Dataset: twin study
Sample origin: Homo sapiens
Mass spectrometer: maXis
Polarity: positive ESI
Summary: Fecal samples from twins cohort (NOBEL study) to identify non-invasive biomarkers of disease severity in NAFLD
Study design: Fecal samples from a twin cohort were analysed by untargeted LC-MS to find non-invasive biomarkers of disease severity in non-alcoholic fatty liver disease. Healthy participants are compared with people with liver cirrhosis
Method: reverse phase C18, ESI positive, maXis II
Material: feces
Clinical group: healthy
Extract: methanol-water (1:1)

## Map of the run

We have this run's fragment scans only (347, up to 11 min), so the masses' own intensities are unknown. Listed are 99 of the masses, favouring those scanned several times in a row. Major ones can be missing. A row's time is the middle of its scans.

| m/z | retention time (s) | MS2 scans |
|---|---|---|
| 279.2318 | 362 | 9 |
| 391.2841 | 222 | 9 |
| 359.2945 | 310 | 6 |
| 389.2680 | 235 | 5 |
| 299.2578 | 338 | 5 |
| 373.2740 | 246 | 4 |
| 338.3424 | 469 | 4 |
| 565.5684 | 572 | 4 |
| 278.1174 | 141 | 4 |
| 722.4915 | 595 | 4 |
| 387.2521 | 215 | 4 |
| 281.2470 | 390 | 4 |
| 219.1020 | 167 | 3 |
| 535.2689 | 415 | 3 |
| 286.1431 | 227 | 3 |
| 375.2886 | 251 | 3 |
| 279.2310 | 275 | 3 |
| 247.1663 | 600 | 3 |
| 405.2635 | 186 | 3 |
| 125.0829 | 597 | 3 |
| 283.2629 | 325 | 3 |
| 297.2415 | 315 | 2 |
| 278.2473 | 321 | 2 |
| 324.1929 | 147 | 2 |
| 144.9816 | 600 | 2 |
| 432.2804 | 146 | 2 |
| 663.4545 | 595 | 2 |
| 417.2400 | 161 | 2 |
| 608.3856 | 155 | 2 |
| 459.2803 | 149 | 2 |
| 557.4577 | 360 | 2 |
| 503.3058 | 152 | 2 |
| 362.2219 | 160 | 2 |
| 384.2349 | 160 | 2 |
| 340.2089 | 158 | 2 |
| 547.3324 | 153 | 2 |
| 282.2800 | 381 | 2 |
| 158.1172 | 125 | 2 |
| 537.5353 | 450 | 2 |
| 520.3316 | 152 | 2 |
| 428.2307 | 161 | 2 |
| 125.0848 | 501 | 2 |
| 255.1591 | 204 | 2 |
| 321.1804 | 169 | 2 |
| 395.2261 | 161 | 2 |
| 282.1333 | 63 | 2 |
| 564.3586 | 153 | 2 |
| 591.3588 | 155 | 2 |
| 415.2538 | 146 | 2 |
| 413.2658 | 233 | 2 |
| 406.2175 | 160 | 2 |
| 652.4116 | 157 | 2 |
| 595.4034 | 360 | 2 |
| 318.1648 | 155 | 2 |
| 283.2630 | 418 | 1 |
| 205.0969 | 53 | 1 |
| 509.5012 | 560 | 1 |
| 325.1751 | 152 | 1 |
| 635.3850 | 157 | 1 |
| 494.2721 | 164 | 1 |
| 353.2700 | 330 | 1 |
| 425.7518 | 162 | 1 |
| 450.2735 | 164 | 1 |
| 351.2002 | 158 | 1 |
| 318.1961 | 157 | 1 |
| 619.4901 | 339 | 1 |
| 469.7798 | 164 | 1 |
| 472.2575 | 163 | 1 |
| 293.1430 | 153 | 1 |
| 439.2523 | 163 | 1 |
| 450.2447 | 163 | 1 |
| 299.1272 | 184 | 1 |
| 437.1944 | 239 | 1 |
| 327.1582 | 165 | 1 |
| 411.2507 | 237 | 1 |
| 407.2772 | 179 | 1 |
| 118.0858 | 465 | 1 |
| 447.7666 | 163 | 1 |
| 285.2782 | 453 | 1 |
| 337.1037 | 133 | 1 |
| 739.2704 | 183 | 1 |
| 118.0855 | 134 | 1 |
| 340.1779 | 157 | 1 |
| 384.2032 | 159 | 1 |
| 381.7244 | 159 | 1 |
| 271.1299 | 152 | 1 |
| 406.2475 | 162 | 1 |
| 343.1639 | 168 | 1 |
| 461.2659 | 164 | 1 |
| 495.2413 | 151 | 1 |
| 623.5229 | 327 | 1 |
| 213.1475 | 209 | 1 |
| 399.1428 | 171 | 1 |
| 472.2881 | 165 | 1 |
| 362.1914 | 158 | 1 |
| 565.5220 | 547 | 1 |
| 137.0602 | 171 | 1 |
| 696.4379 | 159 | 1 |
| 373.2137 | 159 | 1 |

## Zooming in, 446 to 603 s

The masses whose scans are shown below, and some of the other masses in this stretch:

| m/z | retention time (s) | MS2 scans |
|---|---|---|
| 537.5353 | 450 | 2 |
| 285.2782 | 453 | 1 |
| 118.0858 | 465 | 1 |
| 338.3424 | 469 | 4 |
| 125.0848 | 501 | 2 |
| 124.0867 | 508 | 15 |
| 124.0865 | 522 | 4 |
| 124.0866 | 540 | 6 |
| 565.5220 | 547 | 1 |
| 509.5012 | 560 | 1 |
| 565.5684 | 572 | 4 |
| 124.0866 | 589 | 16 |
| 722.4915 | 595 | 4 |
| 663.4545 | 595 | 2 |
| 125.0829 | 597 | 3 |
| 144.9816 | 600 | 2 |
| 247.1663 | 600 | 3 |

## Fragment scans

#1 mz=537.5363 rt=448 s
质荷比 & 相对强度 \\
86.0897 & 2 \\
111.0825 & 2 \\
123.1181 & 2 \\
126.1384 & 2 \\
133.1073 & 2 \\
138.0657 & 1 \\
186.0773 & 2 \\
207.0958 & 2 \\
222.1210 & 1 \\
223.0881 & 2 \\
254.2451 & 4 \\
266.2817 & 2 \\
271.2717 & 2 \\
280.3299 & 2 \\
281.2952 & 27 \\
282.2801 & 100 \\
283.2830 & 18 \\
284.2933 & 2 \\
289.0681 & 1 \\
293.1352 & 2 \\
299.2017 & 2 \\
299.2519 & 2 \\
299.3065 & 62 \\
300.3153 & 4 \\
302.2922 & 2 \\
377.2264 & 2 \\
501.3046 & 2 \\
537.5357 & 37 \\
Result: Composition C34H69N2O2+; not identified further. This scan alone may not settle the call.

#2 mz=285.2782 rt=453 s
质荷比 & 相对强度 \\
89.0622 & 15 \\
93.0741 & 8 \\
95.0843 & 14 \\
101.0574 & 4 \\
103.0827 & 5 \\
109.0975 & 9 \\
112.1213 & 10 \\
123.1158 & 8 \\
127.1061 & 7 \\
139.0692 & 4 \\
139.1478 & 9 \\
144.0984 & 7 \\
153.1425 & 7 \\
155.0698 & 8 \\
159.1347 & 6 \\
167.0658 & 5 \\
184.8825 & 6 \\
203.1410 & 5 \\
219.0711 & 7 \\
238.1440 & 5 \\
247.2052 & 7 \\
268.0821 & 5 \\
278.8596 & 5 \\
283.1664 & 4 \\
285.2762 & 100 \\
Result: Likely formula C18H36O2 ([M+H]+, ion C18H37O2+).

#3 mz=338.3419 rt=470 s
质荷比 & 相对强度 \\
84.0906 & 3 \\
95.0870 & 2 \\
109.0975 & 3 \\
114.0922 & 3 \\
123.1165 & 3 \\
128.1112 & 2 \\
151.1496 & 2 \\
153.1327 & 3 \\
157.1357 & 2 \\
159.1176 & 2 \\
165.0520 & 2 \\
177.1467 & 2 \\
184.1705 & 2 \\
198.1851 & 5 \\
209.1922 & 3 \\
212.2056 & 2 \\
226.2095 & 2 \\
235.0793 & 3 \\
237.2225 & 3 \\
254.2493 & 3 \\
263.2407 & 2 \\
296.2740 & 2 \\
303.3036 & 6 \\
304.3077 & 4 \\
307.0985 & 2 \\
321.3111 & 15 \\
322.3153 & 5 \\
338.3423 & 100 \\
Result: Composition C22H44NO+; not identified further. This scan alone may not settle the call.

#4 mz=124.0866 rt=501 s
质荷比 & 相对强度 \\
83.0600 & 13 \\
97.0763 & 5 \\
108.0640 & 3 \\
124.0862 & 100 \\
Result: Composition C6H10N3+; not identified further.
Peaks:
124.0862 C6H10N3+ precursor
97.0763 C5H9N2+
83.0600 C4H7N2+

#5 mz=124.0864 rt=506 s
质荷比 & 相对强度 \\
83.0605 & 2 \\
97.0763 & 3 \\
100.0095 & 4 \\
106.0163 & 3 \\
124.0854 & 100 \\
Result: Composition C6H10N3+; not identified further.

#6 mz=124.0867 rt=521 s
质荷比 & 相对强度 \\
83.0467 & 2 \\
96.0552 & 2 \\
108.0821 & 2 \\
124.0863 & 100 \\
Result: Likely formula C6H9N3 ([M+H]+, ion C6H10N3+).
Peaks:
124.0863 C6H10N3+ precursor
96.0552 C4H6N3+
Ranked candidates for C6H9N3 [M+H]+:
5,6,7,8-tetrahydro-[1,2,4]triazolo[4,3-a]pyridine, c1nnc2n1CCCC2, p=0.06
5-prop-2-enyl-1H-imidazol-2-amine, C=CCc1cnc(N)[nH]1, p=0.04
2-ethyl-4-methylidenepyrazol-3-imine, C=C1C=NN(CC)C1=N, p=0.04
other, p=0.86

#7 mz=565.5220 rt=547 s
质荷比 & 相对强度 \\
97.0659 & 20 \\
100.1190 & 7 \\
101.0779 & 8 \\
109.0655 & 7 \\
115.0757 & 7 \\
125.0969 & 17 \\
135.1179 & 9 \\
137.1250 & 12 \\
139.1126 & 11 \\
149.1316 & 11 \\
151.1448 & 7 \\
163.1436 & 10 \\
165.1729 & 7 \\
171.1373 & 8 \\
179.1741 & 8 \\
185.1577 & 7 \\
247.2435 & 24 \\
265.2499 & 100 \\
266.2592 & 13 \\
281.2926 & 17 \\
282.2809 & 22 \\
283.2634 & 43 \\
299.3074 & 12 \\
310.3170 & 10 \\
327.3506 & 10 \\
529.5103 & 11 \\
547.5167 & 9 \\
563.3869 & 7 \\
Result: Tentative composition C36H69O4+. This scan alone may not settle the call.

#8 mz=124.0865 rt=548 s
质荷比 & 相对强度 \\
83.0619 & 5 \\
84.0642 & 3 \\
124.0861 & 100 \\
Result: Composition C6H10N3+; not identified further. This scan alone may not settle the call.

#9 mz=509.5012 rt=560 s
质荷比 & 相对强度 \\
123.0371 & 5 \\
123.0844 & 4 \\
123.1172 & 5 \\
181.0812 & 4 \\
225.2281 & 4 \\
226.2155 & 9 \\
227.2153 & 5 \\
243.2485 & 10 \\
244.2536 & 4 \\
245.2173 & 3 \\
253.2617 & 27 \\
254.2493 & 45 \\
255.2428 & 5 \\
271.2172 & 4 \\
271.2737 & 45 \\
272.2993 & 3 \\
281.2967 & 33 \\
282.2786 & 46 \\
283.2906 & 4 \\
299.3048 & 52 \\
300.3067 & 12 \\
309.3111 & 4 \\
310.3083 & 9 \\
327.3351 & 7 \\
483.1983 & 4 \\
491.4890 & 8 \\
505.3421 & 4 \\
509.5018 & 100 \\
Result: [M+H]+ of C32H64N2O2; probably N-[2-(tetradecanoylamino)ethyl]hexadecanamide, CCCCCCCCCCCCCCCC(=O)NCCNC(=O)CCCCCCCCCCCCC or a near isomer. Class: Fatty Acyls.
Peaks:
509.5018 C32H65N2O2+ precursor
491.4890 C32H63N2O+
327.3351 C20H43N2O+
310.3083 C20H40NO+
299.3048 C18H39N2O+
282.2786 C18H36NO+
271.2737 C16H35N2O+
255.2428 C15H31N2O+
253.2617 C16H33N2+
226.2155 C14H28NO+
123.1172 C9H15+

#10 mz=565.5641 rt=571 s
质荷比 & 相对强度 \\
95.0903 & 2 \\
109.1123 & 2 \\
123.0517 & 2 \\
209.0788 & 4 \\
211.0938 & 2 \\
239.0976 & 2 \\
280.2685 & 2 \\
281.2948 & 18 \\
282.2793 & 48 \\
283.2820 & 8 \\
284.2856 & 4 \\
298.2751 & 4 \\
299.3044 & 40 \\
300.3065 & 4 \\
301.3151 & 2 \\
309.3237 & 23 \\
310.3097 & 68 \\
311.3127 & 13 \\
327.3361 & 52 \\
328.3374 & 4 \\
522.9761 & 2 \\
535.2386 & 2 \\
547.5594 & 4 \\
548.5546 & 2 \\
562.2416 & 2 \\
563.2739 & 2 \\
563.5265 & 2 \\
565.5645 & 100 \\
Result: [M+H]+ of C36H72N2O2; probably N-[2-(hexadecanoylamino)ethyl]octadecanamide, CCCCCCCCCCCCCCCCCC(=O)NCCNC(=O)CCCCCCCCCCCCCCC or a near isomer.
Peaks:
565.5645 C36H73N2O2+ precursor
327.3361 C20H43N2O+
310.3097 C20H40NO+
309.3237 C20H41N2+
299.3044 C18H39N2O+
282.2793 C18H36NO+
281.2948 C18H37N2+

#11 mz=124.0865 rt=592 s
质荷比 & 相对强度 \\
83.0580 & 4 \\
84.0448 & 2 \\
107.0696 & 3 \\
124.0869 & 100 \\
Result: Tentative composition C6H10N3+.

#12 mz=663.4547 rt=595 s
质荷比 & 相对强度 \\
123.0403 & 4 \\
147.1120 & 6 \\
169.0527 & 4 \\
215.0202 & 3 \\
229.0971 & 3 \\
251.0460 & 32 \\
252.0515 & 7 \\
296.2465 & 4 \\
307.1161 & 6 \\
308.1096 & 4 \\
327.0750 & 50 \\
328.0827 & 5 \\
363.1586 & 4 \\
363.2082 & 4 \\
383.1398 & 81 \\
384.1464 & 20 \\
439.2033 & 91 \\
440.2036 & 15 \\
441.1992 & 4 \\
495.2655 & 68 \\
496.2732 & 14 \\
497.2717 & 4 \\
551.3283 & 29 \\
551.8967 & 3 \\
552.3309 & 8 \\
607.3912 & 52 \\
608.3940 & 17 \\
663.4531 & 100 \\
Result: [M+H]+ of C42H63O4P. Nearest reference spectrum Tris(2,4-di-tert-butylphenyl)phosphate, CC(C)(C)c1ccc(OP(=O)(Oc2ccc(C(C)(C)C)cc2C(C)(C)C)Oc2ccc(C(C)(C)C)cc2C(C)(C)C)c(C(C)(C)C)c1; the fit is partial, so an isomer is as likely. Class: Organic acids and derivatives / Organic phosphoric acids and derivatives.
Peaks:
663.4531 C42H64O4P+ precursor
607.3912 C38H56O4P+
551.3283 C34H48O4P+
496.2732 C30H41O4P+•
495.2655 C30H40O4P+
439.2033 C26H32O4P+
384.1464 C22H25O4P+•
383.1398 C22H24O4P+
327.0750 C18H16O4P+

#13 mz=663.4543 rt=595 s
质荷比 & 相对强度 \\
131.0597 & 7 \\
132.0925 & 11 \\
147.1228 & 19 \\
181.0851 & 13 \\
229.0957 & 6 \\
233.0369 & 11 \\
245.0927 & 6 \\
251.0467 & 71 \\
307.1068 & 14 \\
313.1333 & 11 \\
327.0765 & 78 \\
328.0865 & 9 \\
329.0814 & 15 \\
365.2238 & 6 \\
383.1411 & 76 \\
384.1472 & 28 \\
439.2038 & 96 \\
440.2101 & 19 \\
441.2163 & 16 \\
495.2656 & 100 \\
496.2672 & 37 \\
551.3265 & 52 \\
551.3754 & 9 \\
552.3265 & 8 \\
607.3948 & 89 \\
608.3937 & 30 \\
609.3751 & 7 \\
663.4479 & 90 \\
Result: [M+H]+ of C42H63O4P, probably Tris(2,4-di-tert-butylphenyl)phosphate, CC(C)(C)c1ccc(OP(=O)(Oc2ccc(C(C)(C)C)cc2C(C)(C)C)Oc2ccc(C(C)(C)C)cc2C(C)(C)C)c(C(C)(C)C)c1. Class: Organic phosphoric acids and derivatives.
Peaks:
663.4479 C42H64O4P+ precursor
608.3937 C38H57O4P+•
551.3265 C34H48O4P+
495.2656 C30H40O4P+
441.2163 C26H34O4P+
439.2038 C26H32O4P+
383.1411 C22H24O4P+
365.2238 C21H34O3P+
327.0765 C18H16O4P+
307.1068 C16H20O4P+
245.0927 C11H18O4P+
132.0925 C10H12+•
Ranked candidates for C42H63O4P [M+H]+:
Tris(2,4-di-tert-butylphenyl)phosphate, CC(C)(C)c1ccc(OP(=O)(Oc2ccc(C(C)(C)C)cc2C(C)(C)C)Oc2ccc(C(C)(C)C)cc2C(C)(C)C)c(C(C)(C)C)c1, p=0.80
other, p=0.20

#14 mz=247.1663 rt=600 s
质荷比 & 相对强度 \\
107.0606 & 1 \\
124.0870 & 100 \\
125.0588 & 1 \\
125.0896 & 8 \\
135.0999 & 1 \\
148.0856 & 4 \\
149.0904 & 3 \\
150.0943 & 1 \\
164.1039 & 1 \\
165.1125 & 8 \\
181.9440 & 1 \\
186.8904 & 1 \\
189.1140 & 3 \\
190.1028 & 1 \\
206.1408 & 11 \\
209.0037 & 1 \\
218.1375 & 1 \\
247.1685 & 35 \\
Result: Tentative composition C12H19N6+.
Peaks:
247.1685 C12H19N6+ precursor
165.1125 C8H13N4+
148.0856 C8H10N3+
124.0870 C6H10N3+

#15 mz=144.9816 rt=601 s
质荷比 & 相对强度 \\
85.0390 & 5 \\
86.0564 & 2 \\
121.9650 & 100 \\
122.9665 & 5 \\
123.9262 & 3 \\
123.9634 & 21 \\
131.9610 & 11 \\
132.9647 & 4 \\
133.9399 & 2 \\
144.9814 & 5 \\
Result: Likely inorganic or metal-containing ion.

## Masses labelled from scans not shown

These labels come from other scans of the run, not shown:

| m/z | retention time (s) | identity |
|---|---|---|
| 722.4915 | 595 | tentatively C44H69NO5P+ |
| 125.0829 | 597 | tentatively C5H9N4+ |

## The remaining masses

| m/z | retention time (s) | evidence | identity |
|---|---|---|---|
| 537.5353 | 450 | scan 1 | probably C34H69N2O2+ |
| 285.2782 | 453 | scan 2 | probably C18H36O2 [M+H]+ |
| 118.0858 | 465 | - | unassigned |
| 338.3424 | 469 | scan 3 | probably C22H44NO+ |
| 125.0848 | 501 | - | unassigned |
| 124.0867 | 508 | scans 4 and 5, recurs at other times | C6H10N3+ (perhaps background, or a peak's tail) |
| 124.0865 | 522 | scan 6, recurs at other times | probably C6H9N3 [M+H]+ (perhaps background, or a peak's tail) |
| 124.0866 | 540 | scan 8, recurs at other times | probably C6H10N3+ (perhaps background, or a peak's tail) |
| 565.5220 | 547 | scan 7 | tentatively C36H69O4+ |
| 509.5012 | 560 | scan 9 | likely N-[2-(tetradecanoylamino)ethyl]hexadecanamide or an isomer, C32H64N2O2 [M+H]+, usually a lab contaminant |
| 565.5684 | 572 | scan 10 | likely N-[2-(hexadecanoylamino)ethyl]octadecanamide or an isomer, C36H72N2O2 [M+H]+, usually a lab contaminant |
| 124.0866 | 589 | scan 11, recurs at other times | tentatively C6H10N3+ (perhaps background, or a peak's tail) |
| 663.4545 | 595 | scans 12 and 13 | likely Tris(2,4-di-tert-butylphenyl)phosphate, C42H63O4P [M+H]+, usually a lab contaminant |
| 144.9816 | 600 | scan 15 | probably an inorganic or metal-containing ion |
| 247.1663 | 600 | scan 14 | tentatively C12H19N6+ |